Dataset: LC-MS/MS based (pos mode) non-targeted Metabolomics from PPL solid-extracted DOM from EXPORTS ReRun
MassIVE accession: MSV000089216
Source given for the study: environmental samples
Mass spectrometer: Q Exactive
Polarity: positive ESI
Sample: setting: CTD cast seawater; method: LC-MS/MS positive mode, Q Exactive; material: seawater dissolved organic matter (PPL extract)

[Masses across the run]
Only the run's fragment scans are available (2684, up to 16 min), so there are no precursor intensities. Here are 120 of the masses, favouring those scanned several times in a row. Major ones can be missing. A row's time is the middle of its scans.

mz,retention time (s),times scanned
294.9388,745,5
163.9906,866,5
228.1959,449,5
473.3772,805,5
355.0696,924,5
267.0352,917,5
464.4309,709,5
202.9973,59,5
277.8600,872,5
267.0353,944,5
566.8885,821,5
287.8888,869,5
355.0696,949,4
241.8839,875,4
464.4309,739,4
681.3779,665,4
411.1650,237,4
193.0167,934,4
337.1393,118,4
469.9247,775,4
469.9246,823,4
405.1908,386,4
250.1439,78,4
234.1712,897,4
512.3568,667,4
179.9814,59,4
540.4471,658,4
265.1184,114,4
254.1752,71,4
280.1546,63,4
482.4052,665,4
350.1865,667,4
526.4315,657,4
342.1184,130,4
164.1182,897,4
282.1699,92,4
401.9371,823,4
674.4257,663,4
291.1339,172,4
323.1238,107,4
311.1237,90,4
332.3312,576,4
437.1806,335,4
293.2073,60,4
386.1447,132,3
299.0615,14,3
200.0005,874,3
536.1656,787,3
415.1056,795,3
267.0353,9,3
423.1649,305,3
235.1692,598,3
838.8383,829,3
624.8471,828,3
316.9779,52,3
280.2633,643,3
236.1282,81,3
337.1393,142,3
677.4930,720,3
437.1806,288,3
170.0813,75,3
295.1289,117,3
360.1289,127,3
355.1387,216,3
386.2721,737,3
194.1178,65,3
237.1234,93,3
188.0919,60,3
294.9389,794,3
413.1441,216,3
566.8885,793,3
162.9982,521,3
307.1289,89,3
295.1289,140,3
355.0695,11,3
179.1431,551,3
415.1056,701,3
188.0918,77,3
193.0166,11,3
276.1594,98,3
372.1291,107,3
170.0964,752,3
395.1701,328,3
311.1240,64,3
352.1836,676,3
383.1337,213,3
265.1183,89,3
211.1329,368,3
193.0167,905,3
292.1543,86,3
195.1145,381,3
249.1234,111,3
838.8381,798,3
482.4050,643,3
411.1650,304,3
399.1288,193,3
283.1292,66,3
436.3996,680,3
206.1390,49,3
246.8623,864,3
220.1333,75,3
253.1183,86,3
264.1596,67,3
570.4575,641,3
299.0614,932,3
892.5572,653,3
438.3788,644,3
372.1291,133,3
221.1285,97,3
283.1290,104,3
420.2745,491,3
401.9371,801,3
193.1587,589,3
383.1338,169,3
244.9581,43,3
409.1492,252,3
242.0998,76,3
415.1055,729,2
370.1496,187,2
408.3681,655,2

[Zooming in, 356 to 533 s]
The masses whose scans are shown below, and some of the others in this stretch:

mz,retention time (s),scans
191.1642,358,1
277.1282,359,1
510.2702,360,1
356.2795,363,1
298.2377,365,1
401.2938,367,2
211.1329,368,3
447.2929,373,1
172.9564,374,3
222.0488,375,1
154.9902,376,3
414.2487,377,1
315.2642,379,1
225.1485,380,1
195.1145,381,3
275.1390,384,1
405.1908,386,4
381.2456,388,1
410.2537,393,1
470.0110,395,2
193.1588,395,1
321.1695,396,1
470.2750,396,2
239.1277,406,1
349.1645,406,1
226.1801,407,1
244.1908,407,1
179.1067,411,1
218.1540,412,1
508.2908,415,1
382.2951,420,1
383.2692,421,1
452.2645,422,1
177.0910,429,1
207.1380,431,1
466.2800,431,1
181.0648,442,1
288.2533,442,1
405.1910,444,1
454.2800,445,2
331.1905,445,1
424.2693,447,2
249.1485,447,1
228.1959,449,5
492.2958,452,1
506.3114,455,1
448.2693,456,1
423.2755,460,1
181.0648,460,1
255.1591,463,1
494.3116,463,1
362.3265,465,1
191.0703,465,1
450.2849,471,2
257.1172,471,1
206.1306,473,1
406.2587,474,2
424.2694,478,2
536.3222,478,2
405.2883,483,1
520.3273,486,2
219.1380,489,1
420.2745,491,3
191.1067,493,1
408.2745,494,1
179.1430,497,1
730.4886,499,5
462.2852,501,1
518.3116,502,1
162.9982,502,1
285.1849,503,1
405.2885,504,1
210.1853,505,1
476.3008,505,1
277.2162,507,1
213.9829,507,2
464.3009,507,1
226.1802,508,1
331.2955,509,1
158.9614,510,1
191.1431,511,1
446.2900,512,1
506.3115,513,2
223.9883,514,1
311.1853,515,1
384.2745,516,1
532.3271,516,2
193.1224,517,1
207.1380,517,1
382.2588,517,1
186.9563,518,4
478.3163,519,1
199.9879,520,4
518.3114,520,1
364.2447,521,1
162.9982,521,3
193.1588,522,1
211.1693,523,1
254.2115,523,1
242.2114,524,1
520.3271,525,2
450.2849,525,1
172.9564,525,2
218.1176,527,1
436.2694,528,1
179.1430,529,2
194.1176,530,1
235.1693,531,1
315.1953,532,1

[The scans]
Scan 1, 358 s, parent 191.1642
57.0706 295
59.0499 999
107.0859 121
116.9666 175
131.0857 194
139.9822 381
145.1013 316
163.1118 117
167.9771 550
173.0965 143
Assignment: Ion C10H23O3+, likely [M+H]+ of C10H22O3; structure open.

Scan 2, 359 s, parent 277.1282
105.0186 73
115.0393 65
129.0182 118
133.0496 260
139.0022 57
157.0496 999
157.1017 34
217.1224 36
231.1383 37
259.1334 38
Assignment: Tentatively Triethyl citrate, CCOC(=O)CC(O)(CC(=O)OCC)C(=O)OCC (C12H20O7, [M+H]+). Estimated probability 0.62.
Assigned peaks:
  157.0496 = C7H9O4+
  133.0496 = C5H9O4+
  129.0182 = C5H5O4+
  115.0393 = C5H7O3+
  105.0186 = C3H5O4+
Structure candidates for C12H20O7 [M+H]+, most likely first:
  Triethyl citrate, CCOC(=O)CC(O)(CC(=O)OCC)C(=O)OCC: 62%
  other: 38%

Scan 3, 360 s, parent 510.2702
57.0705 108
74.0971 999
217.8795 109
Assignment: By mass alone: 74.0971 C4H12N+, 57.0705 C4H9+.

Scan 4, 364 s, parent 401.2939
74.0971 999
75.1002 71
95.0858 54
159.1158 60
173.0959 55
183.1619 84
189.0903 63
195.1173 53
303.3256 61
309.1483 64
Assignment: By mass alone: 95.0858 C7H11+, 74.0971 C4H12N+.

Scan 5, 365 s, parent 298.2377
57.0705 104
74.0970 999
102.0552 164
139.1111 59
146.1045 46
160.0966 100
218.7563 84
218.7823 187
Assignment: The ion is C17H32NO3+. Estimated probability 0.92.
Assigned peaks:
  160.0966 = C7H14NO3+
  102.0552 = C4H8NO2+
  74.0970 = C4H12N+
  57.0705 = C4H9+

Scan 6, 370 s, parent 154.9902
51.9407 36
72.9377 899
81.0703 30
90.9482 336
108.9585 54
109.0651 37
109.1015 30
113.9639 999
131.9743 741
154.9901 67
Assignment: Likely inorganic or metal-containing ion. Estimated probability 0.80.

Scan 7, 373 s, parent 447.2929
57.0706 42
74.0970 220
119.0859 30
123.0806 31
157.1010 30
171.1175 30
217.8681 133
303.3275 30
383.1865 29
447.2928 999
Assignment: The ion is C21H44NaO8+. This ion alone may not settle the call.

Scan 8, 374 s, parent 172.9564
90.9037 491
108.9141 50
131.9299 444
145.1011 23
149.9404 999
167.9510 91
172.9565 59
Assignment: Likely inorganic or metal-containing ion. Estimated probability 0.80.

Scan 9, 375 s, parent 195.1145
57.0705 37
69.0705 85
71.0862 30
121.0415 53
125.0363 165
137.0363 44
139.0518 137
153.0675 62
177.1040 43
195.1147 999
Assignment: [M+H]+ of C8H19O3P; a weak lead is Octylphosphonic acid, CCCCCCCCP(=O)(O)O or something close to it. Estimated probability 0.51. Likely class: Organic phosphonic acids and derivatives.
Assigned peaks:
  195.1147 = C8H20O3P+ (precursor)
  153.0675 = C5H14O3P+ loss of C3H6
  139.0518 = C4H12O3P+ loss of C4H8
  137.0363 = C4H10O3P+ loss of C4H10
  125.0363 = C3H10O3P+ loss of C5H10
  71.0862 = C5H11+
  69.0705 = C5H9+
  57.0705 = C4H9+
Structure candidates for C8H19O3P [M+H]+, most likely first:
  Octylphosphonic acid, CCCCCCCCP(=O)(O)O: 28%
  other: 72%

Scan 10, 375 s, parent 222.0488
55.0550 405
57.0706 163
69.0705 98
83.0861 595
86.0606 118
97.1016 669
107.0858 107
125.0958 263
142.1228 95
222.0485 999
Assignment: Best ion formula, uncertain: C8H17BrNO+. Estimated probability 0.65.
Assigned peaks:
  222.0485 = C8H17BrNO+ (precursor)
  142.1228 = C8H16NO+ loss of HBr
  107.0858 = C8H11+
  97.1016 = C7H13+
  86.0606 = C4H8NO+
  83.0861 = C6H11+
  69.0705 = C5H9+
  57.0706 = C4H9+
  55.0550 = C4H7+
Structure candidates for C8H16BrNO [M+H]+, most likely first:
  CCCCCC(Br)CC(N)=O (in silico): 6%
  8-bromooctanamide, NC(=O)CCCCCCCBr: 4%
  other: 90%

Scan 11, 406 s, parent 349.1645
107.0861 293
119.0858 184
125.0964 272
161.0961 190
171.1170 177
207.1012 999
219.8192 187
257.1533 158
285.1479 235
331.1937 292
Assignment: Ion C19H25O6+, likely [M+H]+ of C19H24O6; structure open. Estimated probability 0.82.
Assigned peaks:
  207.1012 = C12H15O3+
  171.1170 = C13H15+
  161.0961 = C11H13O+
  125.0964 = C8H13O+
  119.0858 = C9H11+
  107.0861 = C8H11+

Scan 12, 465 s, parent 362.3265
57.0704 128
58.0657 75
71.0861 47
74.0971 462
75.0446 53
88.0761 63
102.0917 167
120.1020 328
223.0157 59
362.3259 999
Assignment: The ion is C20H44NO4+. Estimated probability 1.00. Likely class: Organonitrogen compounds.
Assigned peaks:
  362.3259 = C20H44NO4+ (precursor)
  120.1020 = C5H14NO2+
  102.0917 = C5H12NO+
  88.0761 = C4H10NO+
  75.0446 = C3H7O2+
  74.0971 = C4H12N+
  71.0861 = C5H11+
  58.0657 = C3H8N+
  57.0704 = C4H9+

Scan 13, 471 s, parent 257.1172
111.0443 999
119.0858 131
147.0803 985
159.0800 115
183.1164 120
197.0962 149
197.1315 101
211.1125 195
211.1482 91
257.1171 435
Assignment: The ion is C16H17O3+. Estimated probability 0.99.
Assigned peaks:
  257.1171 = C16H17O3+ (precursor)
  211.1125 = C15H15O+ loss of CH2O2
  197.0962 = C14H13O+ loss of C2H4O2
  183.1164 = C14H15+ loss of C2H2O3
  159.0800 = C11H11O+ loss of C5H6O2
  147.0803 = C10H11O+
  119.0858 = C9H11+
  111.0443 = C6H7O2+

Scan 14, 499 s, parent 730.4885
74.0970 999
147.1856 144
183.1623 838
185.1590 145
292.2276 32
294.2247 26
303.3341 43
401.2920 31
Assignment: By mass alone: 74.0970 C4H12N+. Ranked ion formulas (unconfirmed): C42H68NO9+, score 0.62. If right, neutral C42H67NO9, [M+H]+.

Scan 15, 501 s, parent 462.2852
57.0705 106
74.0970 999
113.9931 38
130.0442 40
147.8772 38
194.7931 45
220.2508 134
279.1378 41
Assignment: Best ion formula, uncertain: C26H40NO6+. Estimated probability 0.72.
Assigned peaks:
  57.0705 = C4H9+

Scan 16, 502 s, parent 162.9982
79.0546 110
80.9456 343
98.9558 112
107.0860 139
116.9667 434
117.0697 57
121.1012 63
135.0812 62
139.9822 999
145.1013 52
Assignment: Likely inorganic or metal-containing ion. This scan alone may not settle the call. Estimated probability 0.78.

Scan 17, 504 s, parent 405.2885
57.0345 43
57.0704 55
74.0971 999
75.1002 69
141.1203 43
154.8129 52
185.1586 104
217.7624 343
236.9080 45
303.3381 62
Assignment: By mass alone: 74.0971 C4H12N+, 57.0704 C4H9+.

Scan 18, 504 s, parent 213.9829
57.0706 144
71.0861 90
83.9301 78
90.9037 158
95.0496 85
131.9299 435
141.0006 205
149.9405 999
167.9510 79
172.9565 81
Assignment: Likely inorganic or metal-containing ion. This scan alone may not settle the call. Estimated probability 0.78.

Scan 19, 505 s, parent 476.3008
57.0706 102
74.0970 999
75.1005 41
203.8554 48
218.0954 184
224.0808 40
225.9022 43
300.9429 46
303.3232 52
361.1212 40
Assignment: Best ion formula, uncertain: C27H42NO6+. This scan alone may not settle the call. Estimated probability 0.79.
Assigned peaks:
  74.0970 = C4H12N+
  57.0706 = C4H9+

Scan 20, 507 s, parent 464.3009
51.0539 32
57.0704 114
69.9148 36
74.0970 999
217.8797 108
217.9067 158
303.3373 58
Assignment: The ion is C26H42NO6+. This scan alone may not settle the call. Estimated probability 0.93.
Assigned peaks:
  57.0704 = C4H9+

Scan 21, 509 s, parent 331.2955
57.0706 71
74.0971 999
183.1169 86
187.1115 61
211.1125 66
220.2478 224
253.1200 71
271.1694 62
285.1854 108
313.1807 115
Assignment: The ion is C18H39N2O3+. This ion alone may not settle the call. Estimated probability 0.98.
Assigned peaks:
  74.0971 = C4H12N+
  57.0706 = C4H9+

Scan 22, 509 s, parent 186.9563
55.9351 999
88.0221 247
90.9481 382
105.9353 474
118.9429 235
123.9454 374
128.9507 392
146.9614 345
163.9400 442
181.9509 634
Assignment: Likely inorganic or metal-containing ion. Estimated probability 0.80.

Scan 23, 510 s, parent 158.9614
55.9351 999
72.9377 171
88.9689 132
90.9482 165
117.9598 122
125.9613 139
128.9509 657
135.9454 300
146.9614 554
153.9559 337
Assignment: Likely salt cluster ion. Estimated probability 0.80.

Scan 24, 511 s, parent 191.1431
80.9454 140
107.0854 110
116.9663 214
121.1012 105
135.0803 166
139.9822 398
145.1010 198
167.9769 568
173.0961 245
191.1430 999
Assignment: The ion is C13H19O+. This scan alone may not settle the call.

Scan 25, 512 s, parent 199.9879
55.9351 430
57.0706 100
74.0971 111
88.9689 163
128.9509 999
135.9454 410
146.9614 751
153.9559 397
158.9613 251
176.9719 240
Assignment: Likely inorganic or metal-containing ion. Estimated probability 0.80.

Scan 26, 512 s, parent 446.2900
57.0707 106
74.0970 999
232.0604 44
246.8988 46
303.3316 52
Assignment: Best ion formula, uncertain: C26H40NO5+. This ion alone may not settle the call. Estimated probability 0.88.
Assigned peaks:
  232.0604 = C12H10NO4+
  74.0970 = C4H12N+
  57.0707 = C4H9+

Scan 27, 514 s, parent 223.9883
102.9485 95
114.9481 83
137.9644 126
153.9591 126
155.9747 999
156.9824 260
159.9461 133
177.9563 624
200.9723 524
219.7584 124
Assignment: Likely inorganic or metal-containing ion. Estimated probability 0.80.

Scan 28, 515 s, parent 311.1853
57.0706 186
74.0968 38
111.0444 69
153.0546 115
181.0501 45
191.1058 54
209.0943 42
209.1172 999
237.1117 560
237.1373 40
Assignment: Ion C17H27O5+, likely [M+H]+ of C17H26O5; structure open. Estimated probability 0.88.
Assigned peaks:
  209.1172 = C12H17O3+
  181.0501 = C9H9O4+
  153.0546 = C8H9O3+
  111.0444 = C6H7O2+
  57.0706 = C4H9+

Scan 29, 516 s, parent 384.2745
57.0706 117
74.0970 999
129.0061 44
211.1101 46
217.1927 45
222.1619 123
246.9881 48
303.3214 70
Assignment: The ion is C21H38NO5+. Estimated probability 0.98.
Assigned peaks:
  222.1619 = C14H22O2+•
  74.0970 = C4H12N+
  57.0706 = C4H9+

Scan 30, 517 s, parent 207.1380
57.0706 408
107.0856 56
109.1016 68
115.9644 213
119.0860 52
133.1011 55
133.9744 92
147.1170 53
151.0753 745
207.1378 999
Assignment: Ion C13H19O2+, likely [M+H]+ of C13H18O2; structure open. Estimated probability 0.77.
Assigned peaks:
  207.1378 = C13H19O2+ (precursor)
  151.0753 = C9H11O2+ loss of C4H8
  147.1170 = C11H15+ loss of C2H4O2
  133.1011 = C10H13+ loss of C3H6O2
  119.0860 = C9H11+ loss of C4H8O2
  109.1016 = C8H13+ loss of C5H6O2
  107.0856 = C8H11+
  57.0706 = C4H9+

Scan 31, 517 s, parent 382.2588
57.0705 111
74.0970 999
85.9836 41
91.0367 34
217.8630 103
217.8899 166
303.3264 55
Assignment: Ranked ion formulas (unconfirmed): C21H36NO5+, score 0.58. If right, neutral C21H35NO5, [M+H]+. Assuming C21H36NO5+: fragments: 74.0970 C4H12N+, 57.0705 C4H9+.

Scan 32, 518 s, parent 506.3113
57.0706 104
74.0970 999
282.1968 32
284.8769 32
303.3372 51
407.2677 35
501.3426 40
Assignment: By mass alone: 74.0970 C4H12N+. Ranked ion formulas (unconfirmed): C28H44NO7+, score 0.23.

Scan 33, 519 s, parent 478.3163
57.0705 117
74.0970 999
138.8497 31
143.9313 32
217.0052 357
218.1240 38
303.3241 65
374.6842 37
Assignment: By mass alone: 74.0970 C4H12N+, 57.0705 C4H9+.

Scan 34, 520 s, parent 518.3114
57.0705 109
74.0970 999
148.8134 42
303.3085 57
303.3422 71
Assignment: Ranked ion formulas (unconfirmed): C29H44NO7+, score 0.57. Assuming C29H44NO7+: fragments: 74.0970 C4H12N+, 57.0705 C4H9+.

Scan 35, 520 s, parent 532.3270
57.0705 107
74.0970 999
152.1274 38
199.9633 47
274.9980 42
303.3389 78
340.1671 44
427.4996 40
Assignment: Ranked ion formulas (unconfirmed): C30H46NO7+, score 0.58. Assuming C30H46NO7+: peaks explained: 74.0970 C4H12N+, 57.0705 C4H9+.

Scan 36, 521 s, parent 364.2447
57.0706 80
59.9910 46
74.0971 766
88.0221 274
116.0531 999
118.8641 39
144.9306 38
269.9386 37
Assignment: Best ion formula, uncertain: C19H35NNaO4+. This ion alone may not settle the call. Some main peaks are unassigned, so the spectrum may be mixed.

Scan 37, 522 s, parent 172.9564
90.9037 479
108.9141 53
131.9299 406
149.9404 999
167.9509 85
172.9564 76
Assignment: Likely inorganic or metal-containing ion. Estimated probability 0.80.

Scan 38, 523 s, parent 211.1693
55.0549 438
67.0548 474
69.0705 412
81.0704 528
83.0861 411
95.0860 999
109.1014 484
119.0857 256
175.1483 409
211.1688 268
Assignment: Probably FA 13:1;O, C13H24O3, as [M+H-H2O]+. Estimated probability 0.74.
Assigned peaks:
  211.1688 = C13H23O2+ (precursor)
  175.1483 = C13H19+ loss of 2 H2O
  109.1014 = C8H13+
  95.0860 = C7H11+
  83.0861 = C6H11+
  81.0704 = C6H9+
  69.0705 = C5H9+
  67.0548 = C5H7+
  55.0549 = C4H7+

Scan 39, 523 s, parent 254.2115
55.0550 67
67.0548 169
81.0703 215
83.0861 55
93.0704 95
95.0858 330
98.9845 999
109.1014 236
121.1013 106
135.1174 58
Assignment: The ion is C15H28NO2+. Estimated probability 0.96.
Assigned peaks:
  135.1174 = C10H15+
  121.1013 = C9H13+
  109.1014 = C8H13+
  95.0858 = C7H11+
  93.0704 = C7H9+
  83.0861 = C6H11+
  81.0703 = C6H9+
  67.0548 = C5H7+
  55.0550 = C4H7+

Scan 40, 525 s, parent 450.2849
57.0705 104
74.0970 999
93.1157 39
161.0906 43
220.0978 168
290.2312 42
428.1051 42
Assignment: Best ion formula, uncertain: C25H40NO6+. This scan alone may not settle the call. Estimated probability 0.70.
Assigned peaks:
  220.0978 = C12H14NO3+
  74.0970 = C4H12N+
  57.0705 = C4H9+

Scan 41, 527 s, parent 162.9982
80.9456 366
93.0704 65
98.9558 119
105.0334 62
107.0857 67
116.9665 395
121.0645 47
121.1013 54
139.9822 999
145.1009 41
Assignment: Likely inorganic or metal-containing ion. Estimated probability 0.80.

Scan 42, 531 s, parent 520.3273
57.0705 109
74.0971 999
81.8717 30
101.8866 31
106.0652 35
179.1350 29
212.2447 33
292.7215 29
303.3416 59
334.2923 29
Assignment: By mass alone: 74.0971 C4H12N+, 57.0705 C4H9+. Ranked ion formulas (unconfirmed): C29H46NO7+, score 0.49.

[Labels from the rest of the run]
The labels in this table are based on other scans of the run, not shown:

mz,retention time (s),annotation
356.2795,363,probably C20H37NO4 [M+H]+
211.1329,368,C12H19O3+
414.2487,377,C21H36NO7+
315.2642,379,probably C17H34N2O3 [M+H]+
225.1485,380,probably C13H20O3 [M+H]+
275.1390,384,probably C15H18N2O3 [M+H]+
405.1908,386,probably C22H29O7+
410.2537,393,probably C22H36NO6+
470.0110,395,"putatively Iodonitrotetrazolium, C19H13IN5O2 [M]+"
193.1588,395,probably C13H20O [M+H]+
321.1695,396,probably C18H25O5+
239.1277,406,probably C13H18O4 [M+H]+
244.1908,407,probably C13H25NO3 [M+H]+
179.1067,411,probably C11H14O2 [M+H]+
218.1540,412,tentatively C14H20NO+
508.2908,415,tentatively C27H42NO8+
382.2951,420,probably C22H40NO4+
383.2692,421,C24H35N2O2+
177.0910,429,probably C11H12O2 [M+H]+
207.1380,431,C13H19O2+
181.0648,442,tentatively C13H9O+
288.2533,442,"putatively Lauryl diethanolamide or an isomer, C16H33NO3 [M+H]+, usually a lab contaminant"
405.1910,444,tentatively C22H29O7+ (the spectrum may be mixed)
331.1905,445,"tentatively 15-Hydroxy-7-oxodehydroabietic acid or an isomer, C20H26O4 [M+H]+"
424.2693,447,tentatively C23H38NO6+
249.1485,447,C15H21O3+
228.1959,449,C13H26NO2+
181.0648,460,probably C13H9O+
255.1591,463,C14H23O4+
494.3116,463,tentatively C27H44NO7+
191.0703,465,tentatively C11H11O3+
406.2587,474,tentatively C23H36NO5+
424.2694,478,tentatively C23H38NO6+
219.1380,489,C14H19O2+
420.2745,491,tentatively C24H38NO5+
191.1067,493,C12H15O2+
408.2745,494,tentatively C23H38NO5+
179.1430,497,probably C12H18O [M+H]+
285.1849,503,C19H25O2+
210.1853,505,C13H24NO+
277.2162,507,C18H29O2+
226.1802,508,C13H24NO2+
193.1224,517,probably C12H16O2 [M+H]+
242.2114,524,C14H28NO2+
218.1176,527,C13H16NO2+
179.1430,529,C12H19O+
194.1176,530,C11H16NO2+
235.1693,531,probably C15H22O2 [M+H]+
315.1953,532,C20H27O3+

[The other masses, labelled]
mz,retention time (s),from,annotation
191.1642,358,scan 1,probably C10H22O3 [M+H]+
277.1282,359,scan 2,"tentatively Triethyl citrate, C12H20O7 [M+H]+, usually a lab contaminant"
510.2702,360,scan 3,no label
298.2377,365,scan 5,C17H32NO3+
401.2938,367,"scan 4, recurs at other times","no label (perhaps background, or a peak's tail)"
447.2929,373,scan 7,probably C21H44NaO8+
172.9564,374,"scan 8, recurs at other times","probably an inorganic or metal-containing ion (perhaps background, or a peak's tail)"
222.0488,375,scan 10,tentatively C8H17BrNO+
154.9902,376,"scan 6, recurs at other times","probably an inorganic or metal-containing ion (perhaps background, or a peak's tail)"
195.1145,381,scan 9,"tentatively Octylphosphonic acid or an isomer, C8H19O3P [M+H]+, usually a lab contaminant"
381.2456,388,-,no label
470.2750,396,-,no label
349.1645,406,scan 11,probably C19H24O6 [M+H]+
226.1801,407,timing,probably [M+H-H2O]+ of the molecule that gives 244.1908 (C13H25NO3)
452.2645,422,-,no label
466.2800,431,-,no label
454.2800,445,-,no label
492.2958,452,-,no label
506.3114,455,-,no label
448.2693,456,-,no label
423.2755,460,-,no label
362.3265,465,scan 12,C20H44NO4+
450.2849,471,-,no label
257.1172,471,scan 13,C16H17O3+
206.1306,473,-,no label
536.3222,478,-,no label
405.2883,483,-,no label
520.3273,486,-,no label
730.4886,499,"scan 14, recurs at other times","no label (perhaps background, or a peak's tail)"
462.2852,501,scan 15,tentatively C26H40NO6+
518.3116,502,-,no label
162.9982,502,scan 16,probably an inorganic or metal-containing ion
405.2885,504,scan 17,no label
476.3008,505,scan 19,tentatively C27H42NO6+
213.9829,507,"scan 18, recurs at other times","probably an inorganic or metal-containing ion (perhaps background, or a peak's tail)"
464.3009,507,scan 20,probably C26H42NO6+
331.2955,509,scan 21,probably C18H39N2O3+
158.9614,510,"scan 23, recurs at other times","probably a salt cluster ion (perhaps background, or a peak's tail)"
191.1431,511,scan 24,probably C13H19O+
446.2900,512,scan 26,tentatively C26H40NO5+
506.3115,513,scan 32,no label
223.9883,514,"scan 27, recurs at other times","probably an inorganic or metal-containing ion (perhaps background, or a peak's tail)"
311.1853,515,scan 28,probably C17H26O5 [M+H]+
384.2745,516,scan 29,C21H38NO5+
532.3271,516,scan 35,no label
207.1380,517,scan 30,probably C13H18O2 [M+H]+
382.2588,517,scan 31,no label
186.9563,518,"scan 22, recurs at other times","probably an inorganic or metal-containing ion (perhaps background, or a peak's tail)"
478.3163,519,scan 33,no label
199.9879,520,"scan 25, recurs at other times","probably an inorganic or metal-containing ion (perhaps background, or a peak's tail)"
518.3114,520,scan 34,no label
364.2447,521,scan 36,tentatively C19H35NNaO4+ (the spectrum may be mixed)
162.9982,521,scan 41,probably an inorganic or metal-containing ion
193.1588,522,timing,probably [M+H-2H2O]+ of the molecule that gives 211.1693 (likely FA 13:1;O)
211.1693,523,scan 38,"likely FA 13:1;O, C13H24O3 [M+H-H2O]+"
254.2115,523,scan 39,C15H28NO2+
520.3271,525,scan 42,no label
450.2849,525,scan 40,tentatively C25H40NO6+
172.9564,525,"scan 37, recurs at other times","probably an inorganic or metal-containing ion (perhaps background, or a peak's tail)"
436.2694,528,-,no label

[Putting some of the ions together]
- At 407 s, 2 masses probably come from one molecule, C13H25NO3: 244.1908 [M+H]+ and 226.1801 [M+H-H2O]+.
- At 523 s, 2 masses probably come from one molecule, likely FA 13:1;O (C13H24O3): 211.1693 [M+H-H2O]+ and 193.1588 [M+H-2H2O]+.